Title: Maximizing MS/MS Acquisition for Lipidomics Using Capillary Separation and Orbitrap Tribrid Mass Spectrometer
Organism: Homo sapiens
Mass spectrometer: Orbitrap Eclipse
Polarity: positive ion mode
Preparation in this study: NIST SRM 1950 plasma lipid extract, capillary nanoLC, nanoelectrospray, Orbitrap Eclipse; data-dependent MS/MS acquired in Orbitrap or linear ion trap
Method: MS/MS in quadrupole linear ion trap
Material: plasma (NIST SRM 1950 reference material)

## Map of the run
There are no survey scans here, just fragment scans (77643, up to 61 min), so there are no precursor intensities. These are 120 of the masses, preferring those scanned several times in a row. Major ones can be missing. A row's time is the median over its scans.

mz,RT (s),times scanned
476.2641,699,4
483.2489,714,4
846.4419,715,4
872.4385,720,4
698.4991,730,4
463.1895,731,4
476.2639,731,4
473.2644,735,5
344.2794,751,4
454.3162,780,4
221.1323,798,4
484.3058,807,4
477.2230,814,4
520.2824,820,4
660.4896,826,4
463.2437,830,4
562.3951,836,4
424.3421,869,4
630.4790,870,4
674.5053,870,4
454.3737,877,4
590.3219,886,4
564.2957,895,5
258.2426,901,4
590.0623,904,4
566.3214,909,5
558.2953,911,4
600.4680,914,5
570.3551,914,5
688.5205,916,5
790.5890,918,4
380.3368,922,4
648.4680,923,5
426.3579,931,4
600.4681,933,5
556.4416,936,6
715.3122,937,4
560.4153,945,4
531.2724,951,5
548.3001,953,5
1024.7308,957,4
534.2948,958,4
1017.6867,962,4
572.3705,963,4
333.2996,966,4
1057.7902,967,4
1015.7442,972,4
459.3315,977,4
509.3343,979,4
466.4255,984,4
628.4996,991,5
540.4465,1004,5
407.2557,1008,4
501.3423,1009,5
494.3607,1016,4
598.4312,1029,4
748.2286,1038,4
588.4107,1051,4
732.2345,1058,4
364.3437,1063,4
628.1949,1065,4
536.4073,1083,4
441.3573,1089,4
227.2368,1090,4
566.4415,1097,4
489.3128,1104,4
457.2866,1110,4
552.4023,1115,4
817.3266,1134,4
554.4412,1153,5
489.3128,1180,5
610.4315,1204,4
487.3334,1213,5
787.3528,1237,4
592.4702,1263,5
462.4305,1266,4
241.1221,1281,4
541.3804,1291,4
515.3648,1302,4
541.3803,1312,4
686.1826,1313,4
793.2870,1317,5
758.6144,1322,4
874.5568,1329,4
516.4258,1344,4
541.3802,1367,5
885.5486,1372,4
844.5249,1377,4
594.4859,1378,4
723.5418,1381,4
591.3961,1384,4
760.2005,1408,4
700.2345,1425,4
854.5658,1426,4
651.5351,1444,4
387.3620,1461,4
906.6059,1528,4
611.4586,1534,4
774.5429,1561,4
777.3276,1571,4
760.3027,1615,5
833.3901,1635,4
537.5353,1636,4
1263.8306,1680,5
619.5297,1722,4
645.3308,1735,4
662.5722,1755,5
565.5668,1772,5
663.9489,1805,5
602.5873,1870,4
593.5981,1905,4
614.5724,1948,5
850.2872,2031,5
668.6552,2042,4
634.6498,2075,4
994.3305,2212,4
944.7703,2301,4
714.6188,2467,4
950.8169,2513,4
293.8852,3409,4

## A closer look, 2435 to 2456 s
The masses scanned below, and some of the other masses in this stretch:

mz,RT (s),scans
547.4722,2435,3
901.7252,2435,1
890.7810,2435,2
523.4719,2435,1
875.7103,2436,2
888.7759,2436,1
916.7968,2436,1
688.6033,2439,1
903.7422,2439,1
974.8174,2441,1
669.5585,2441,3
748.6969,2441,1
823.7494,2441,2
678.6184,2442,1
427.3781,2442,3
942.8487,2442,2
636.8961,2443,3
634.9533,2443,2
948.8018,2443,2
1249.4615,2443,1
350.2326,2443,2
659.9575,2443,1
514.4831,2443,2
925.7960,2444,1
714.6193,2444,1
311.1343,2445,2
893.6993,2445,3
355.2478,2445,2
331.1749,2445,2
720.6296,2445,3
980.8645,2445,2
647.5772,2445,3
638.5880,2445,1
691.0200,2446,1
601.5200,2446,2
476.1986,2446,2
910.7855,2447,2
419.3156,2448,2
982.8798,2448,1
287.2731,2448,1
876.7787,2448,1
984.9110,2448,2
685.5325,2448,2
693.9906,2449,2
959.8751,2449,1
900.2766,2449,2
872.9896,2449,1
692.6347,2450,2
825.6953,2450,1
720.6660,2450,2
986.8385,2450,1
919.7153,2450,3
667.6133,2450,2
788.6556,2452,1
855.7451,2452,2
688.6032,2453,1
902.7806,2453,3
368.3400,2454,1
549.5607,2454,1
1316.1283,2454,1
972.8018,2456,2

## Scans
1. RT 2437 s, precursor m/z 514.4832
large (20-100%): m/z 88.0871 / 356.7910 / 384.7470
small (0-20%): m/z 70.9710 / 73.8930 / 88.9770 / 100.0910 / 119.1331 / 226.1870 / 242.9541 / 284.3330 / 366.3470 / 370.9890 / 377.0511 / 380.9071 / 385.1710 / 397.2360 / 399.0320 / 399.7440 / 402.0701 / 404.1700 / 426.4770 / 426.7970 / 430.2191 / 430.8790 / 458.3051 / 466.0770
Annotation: Ion formula probably C31H64NO4+. This scan alone may not settle the call. Confidence 0.80.

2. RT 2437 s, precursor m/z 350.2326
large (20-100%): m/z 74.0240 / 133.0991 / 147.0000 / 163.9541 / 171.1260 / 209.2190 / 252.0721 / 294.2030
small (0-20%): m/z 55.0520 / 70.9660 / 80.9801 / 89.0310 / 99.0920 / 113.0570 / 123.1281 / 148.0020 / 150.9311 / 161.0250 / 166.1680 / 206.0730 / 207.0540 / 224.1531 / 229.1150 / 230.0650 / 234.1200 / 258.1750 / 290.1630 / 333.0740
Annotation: Ion formula probably C20H32NO4+. Much of the strong signal is not assigned to this ion.

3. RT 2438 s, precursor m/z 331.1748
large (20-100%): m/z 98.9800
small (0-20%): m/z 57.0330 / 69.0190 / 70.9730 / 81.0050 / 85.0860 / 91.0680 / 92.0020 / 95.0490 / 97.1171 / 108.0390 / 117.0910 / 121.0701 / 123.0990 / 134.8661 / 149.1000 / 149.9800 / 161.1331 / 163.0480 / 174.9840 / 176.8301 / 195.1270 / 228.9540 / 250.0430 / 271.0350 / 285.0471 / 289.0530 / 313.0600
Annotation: Unknown.

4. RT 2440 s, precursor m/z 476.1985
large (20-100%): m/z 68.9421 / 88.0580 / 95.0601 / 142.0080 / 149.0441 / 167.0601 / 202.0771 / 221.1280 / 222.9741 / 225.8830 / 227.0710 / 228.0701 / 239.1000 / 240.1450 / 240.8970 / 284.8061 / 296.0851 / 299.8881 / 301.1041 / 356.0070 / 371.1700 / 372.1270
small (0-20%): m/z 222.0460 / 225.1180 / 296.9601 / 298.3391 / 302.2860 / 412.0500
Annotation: Unknown.

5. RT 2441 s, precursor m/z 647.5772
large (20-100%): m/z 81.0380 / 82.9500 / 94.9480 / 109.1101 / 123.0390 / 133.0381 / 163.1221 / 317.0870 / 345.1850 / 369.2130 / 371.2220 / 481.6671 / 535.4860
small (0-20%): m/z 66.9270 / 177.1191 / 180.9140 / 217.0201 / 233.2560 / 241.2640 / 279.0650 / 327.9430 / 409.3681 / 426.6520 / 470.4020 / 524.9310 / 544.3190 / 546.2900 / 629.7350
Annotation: Ion formula probably C45H75O2+. Another ion of the same compound would help confirm this.

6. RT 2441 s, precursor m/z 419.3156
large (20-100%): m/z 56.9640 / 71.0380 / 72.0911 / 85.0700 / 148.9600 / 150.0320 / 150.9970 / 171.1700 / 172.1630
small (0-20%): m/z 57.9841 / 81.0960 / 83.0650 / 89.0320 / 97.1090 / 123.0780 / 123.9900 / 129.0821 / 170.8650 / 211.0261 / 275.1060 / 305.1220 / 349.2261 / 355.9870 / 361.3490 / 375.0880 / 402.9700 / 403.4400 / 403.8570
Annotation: Ion formula probably C26H43O4+. Much of the strong signal is not assigned to this ion.

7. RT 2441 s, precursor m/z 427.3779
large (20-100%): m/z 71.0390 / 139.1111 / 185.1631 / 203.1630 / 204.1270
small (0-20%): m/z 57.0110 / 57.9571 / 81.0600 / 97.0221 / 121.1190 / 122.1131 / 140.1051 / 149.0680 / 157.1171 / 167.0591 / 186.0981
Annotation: Ion formula probably C26H51O4+. Much of the strong signal is not assigned to this ion.

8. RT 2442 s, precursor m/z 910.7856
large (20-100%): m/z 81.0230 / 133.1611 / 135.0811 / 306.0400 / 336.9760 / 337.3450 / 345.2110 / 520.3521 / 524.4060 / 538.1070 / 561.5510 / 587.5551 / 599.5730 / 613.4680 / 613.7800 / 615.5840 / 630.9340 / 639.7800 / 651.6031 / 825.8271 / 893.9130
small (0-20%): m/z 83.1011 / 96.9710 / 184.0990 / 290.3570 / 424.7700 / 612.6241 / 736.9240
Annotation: Ion formula C58H104NO6+; adduct and structure open.

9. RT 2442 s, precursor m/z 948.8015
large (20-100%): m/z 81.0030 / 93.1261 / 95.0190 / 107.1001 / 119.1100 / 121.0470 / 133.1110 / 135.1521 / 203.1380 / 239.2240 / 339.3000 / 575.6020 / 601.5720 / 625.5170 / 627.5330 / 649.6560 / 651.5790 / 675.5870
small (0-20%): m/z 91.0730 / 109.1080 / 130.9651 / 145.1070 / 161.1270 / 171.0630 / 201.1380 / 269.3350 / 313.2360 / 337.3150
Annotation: Ion formula C61H106NO6+; adduct and structure open. Much of the strong signal is not assigned to this ion.

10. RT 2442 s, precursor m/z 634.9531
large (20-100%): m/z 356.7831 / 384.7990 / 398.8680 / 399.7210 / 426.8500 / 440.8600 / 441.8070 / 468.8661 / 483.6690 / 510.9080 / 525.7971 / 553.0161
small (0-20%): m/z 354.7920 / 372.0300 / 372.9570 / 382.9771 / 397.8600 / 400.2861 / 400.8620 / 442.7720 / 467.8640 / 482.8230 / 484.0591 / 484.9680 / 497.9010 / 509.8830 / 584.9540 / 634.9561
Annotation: Likely inorganic or metal-containing ion. Confidence 0.65.

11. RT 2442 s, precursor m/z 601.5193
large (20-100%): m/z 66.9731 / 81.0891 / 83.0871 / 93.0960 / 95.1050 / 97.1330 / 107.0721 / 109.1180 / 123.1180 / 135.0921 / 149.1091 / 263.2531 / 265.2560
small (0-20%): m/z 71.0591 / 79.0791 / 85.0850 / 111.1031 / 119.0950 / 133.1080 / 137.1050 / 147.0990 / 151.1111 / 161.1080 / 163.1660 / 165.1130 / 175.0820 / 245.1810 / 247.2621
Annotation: Ion formula probably C39H69O4+. This scan alone may not settle the call.

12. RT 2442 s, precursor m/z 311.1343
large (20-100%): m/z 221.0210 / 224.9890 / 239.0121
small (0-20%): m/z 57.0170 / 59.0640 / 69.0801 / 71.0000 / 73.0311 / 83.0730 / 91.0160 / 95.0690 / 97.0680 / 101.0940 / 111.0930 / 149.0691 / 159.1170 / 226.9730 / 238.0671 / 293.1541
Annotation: Likely siloxane background ion. This scan alone may not settle the call. Confidence 0.93.

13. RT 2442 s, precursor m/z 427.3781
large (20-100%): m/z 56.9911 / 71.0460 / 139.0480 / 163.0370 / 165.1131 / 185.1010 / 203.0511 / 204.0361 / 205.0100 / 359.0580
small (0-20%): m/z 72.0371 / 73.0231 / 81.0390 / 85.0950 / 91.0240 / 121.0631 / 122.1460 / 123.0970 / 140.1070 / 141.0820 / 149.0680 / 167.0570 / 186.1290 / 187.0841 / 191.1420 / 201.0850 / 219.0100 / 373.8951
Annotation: Ion formula probably C26H51O4+. This scan alone may not settle the call. Much of the strong signal is not assigned to this ion.

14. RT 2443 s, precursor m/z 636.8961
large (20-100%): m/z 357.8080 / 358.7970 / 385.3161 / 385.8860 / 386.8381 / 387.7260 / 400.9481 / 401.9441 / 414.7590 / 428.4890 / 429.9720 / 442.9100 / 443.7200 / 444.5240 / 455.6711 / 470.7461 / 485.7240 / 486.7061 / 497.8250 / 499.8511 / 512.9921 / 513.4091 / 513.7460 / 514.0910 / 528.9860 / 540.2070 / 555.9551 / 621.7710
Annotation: Likely inorganic or metal-containing ion. Confidence 0.65.

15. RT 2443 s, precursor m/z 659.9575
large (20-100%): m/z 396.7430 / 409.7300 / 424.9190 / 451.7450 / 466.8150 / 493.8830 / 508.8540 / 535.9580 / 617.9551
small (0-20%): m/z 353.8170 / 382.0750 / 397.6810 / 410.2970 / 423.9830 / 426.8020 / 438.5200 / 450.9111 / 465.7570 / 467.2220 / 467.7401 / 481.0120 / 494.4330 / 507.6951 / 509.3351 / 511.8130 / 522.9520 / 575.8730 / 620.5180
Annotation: Likely inorganic or metal-containing ion. Confidence 0.65.

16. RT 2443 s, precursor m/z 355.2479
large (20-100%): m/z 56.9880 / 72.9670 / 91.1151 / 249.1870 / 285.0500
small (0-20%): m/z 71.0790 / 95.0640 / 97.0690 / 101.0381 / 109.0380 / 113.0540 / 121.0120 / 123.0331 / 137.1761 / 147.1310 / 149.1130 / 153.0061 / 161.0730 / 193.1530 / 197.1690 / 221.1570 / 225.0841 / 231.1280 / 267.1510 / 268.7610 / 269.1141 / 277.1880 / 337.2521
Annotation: Likely siloxane background ion. This scan alone may not settle the call. Confidence 0.93.

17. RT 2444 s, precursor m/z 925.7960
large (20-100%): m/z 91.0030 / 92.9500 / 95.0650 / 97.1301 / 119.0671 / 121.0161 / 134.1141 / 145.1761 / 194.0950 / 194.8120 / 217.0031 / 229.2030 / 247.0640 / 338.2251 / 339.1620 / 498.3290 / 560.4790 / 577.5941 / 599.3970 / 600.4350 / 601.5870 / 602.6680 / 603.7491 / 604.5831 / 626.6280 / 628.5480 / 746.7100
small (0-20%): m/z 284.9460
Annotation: Ion formula probably C58H105N2O6+. Another ion of the same compound would help confirm this.

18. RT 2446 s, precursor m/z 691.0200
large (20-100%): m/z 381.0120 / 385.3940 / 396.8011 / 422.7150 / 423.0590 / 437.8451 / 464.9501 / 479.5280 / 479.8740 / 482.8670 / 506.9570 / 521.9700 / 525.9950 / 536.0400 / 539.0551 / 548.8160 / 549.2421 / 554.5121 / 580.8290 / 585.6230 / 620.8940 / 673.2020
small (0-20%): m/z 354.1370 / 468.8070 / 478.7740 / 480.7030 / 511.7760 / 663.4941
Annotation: Likely inorganic or metal-containing ion. Confidence 0.65.

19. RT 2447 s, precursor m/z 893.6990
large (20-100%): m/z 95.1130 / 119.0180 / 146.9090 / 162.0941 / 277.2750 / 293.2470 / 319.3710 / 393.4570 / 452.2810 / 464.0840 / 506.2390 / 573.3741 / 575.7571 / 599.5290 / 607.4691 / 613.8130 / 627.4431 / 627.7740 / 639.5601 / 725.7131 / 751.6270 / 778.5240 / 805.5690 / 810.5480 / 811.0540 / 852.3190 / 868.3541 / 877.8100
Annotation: Ion formula probably C55H98KO6+. Another ion of the same compound would help confirm this. Much of the strong signal is not assigned to this ion.

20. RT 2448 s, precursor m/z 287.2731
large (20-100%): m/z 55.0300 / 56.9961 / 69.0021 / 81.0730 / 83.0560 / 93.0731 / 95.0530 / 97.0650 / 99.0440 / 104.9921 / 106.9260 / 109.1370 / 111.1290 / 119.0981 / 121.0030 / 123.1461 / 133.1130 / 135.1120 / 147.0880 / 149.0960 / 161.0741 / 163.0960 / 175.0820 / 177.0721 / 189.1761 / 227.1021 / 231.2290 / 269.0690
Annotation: Unknown.

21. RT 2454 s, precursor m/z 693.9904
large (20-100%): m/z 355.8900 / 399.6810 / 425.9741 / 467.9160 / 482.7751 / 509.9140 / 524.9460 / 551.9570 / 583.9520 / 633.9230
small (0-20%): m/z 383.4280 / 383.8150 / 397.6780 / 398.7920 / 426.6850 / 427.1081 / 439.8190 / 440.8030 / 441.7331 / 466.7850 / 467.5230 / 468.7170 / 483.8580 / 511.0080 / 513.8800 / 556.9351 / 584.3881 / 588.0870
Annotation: Likely inorganic or metal-containing ion. Confidence 0.65.

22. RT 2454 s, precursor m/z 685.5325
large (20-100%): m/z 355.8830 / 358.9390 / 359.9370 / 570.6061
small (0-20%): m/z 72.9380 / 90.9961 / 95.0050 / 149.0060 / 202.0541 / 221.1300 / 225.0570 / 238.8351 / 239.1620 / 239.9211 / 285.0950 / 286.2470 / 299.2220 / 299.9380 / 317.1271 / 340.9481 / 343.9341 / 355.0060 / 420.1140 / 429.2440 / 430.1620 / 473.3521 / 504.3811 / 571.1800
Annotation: Ion formula probably C45H74KO2+. Another ion of the same compound would help confirm this. Much of the strong signal is not assigned to this ion.

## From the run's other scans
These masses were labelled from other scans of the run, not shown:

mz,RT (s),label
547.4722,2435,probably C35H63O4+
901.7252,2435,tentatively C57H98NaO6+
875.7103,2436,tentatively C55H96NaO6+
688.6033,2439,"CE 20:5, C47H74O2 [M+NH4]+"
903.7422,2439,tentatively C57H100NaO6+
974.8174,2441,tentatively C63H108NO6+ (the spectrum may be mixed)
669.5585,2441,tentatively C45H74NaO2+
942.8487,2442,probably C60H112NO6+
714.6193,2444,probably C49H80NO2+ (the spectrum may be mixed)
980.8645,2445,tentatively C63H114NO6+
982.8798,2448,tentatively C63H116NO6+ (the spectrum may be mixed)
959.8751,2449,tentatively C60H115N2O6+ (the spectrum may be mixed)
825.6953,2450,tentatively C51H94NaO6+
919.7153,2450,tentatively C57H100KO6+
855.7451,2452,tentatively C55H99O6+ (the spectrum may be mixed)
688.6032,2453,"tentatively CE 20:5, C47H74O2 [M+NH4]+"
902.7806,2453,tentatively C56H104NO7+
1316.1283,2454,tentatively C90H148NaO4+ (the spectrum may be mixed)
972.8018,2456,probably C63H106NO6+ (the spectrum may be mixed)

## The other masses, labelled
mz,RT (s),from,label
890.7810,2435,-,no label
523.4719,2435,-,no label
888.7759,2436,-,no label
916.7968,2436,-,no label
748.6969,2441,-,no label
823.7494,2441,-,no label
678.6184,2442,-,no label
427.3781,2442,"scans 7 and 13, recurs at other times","tentatively C26H51O4+ (the spectrum may be mixed) (perhaps background, or a peak's tail)"
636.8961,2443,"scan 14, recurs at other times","probably an inorganic or metal-containing ion (perhaps background, or a peak's tail)"
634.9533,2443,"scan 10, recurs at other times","probably an inorganic or metal-containing ion (perhaps background, or a peak's tail)"
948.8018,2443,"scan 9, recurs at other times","probably C61H106NO6+ (the spectrum may be mixed) (perhaps background, or a peak's tail)"
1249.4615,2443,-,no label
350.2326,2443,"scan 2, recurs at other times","tentatively C20H32NO4+ (the spectrum may be mixed) (perhaps background, or a peak's tail)"
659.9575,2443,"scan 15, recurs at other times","probably an inorganic or metal-containing ion (perhaps background, or a peak's tail)"
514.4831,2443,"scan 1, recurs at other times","tentatively C31H64NO4+ (perhaps background, or a peak's tail)"
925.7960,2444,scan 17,tentatively C58H105N2O6+
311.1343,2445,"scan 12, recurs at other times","probably a siloxane background ion (perhaps background, or a peak's tail)"
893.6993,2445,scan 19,tentatively C55H98KO6+ (the spectrum may be mixed)
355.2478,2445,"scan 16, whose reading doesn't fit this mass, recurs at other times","no label (perhaps background, or a peak's tail)"
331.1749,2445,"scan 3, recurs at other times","no label (perhaps background, or a peak's tail)"
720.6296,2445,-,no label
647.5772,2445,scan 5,tentatively C45H75O2+
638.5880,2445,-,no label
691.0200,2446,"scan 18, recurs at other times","probably an inorganic or metal-containing ion (perhaps background, or a peak's tail)"
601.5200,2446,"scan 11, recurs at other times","tentatively C39H69O4+ (perhaps background, or a peak's tail)"
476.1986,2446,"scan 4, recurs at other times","no label (perhaps background, or a peak's tail)"
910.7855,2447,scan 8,probably C58H104NO6+
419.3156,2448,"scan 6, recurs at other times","tentatively C26H43O4+ (the spectrum may be mixed) (perhaps background, or a peak's tail)"
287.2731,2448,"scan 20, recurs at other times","no label (perhaps background, or a peak's tail)"
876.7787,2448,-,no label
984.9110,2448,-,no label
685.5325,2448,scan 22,tentatively C45H74KO2+ (the spectrum may be mixed)
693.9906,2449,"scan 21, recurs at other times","probably an inorganic or metal-containing ion (perhaps background, or a peak's tail)"
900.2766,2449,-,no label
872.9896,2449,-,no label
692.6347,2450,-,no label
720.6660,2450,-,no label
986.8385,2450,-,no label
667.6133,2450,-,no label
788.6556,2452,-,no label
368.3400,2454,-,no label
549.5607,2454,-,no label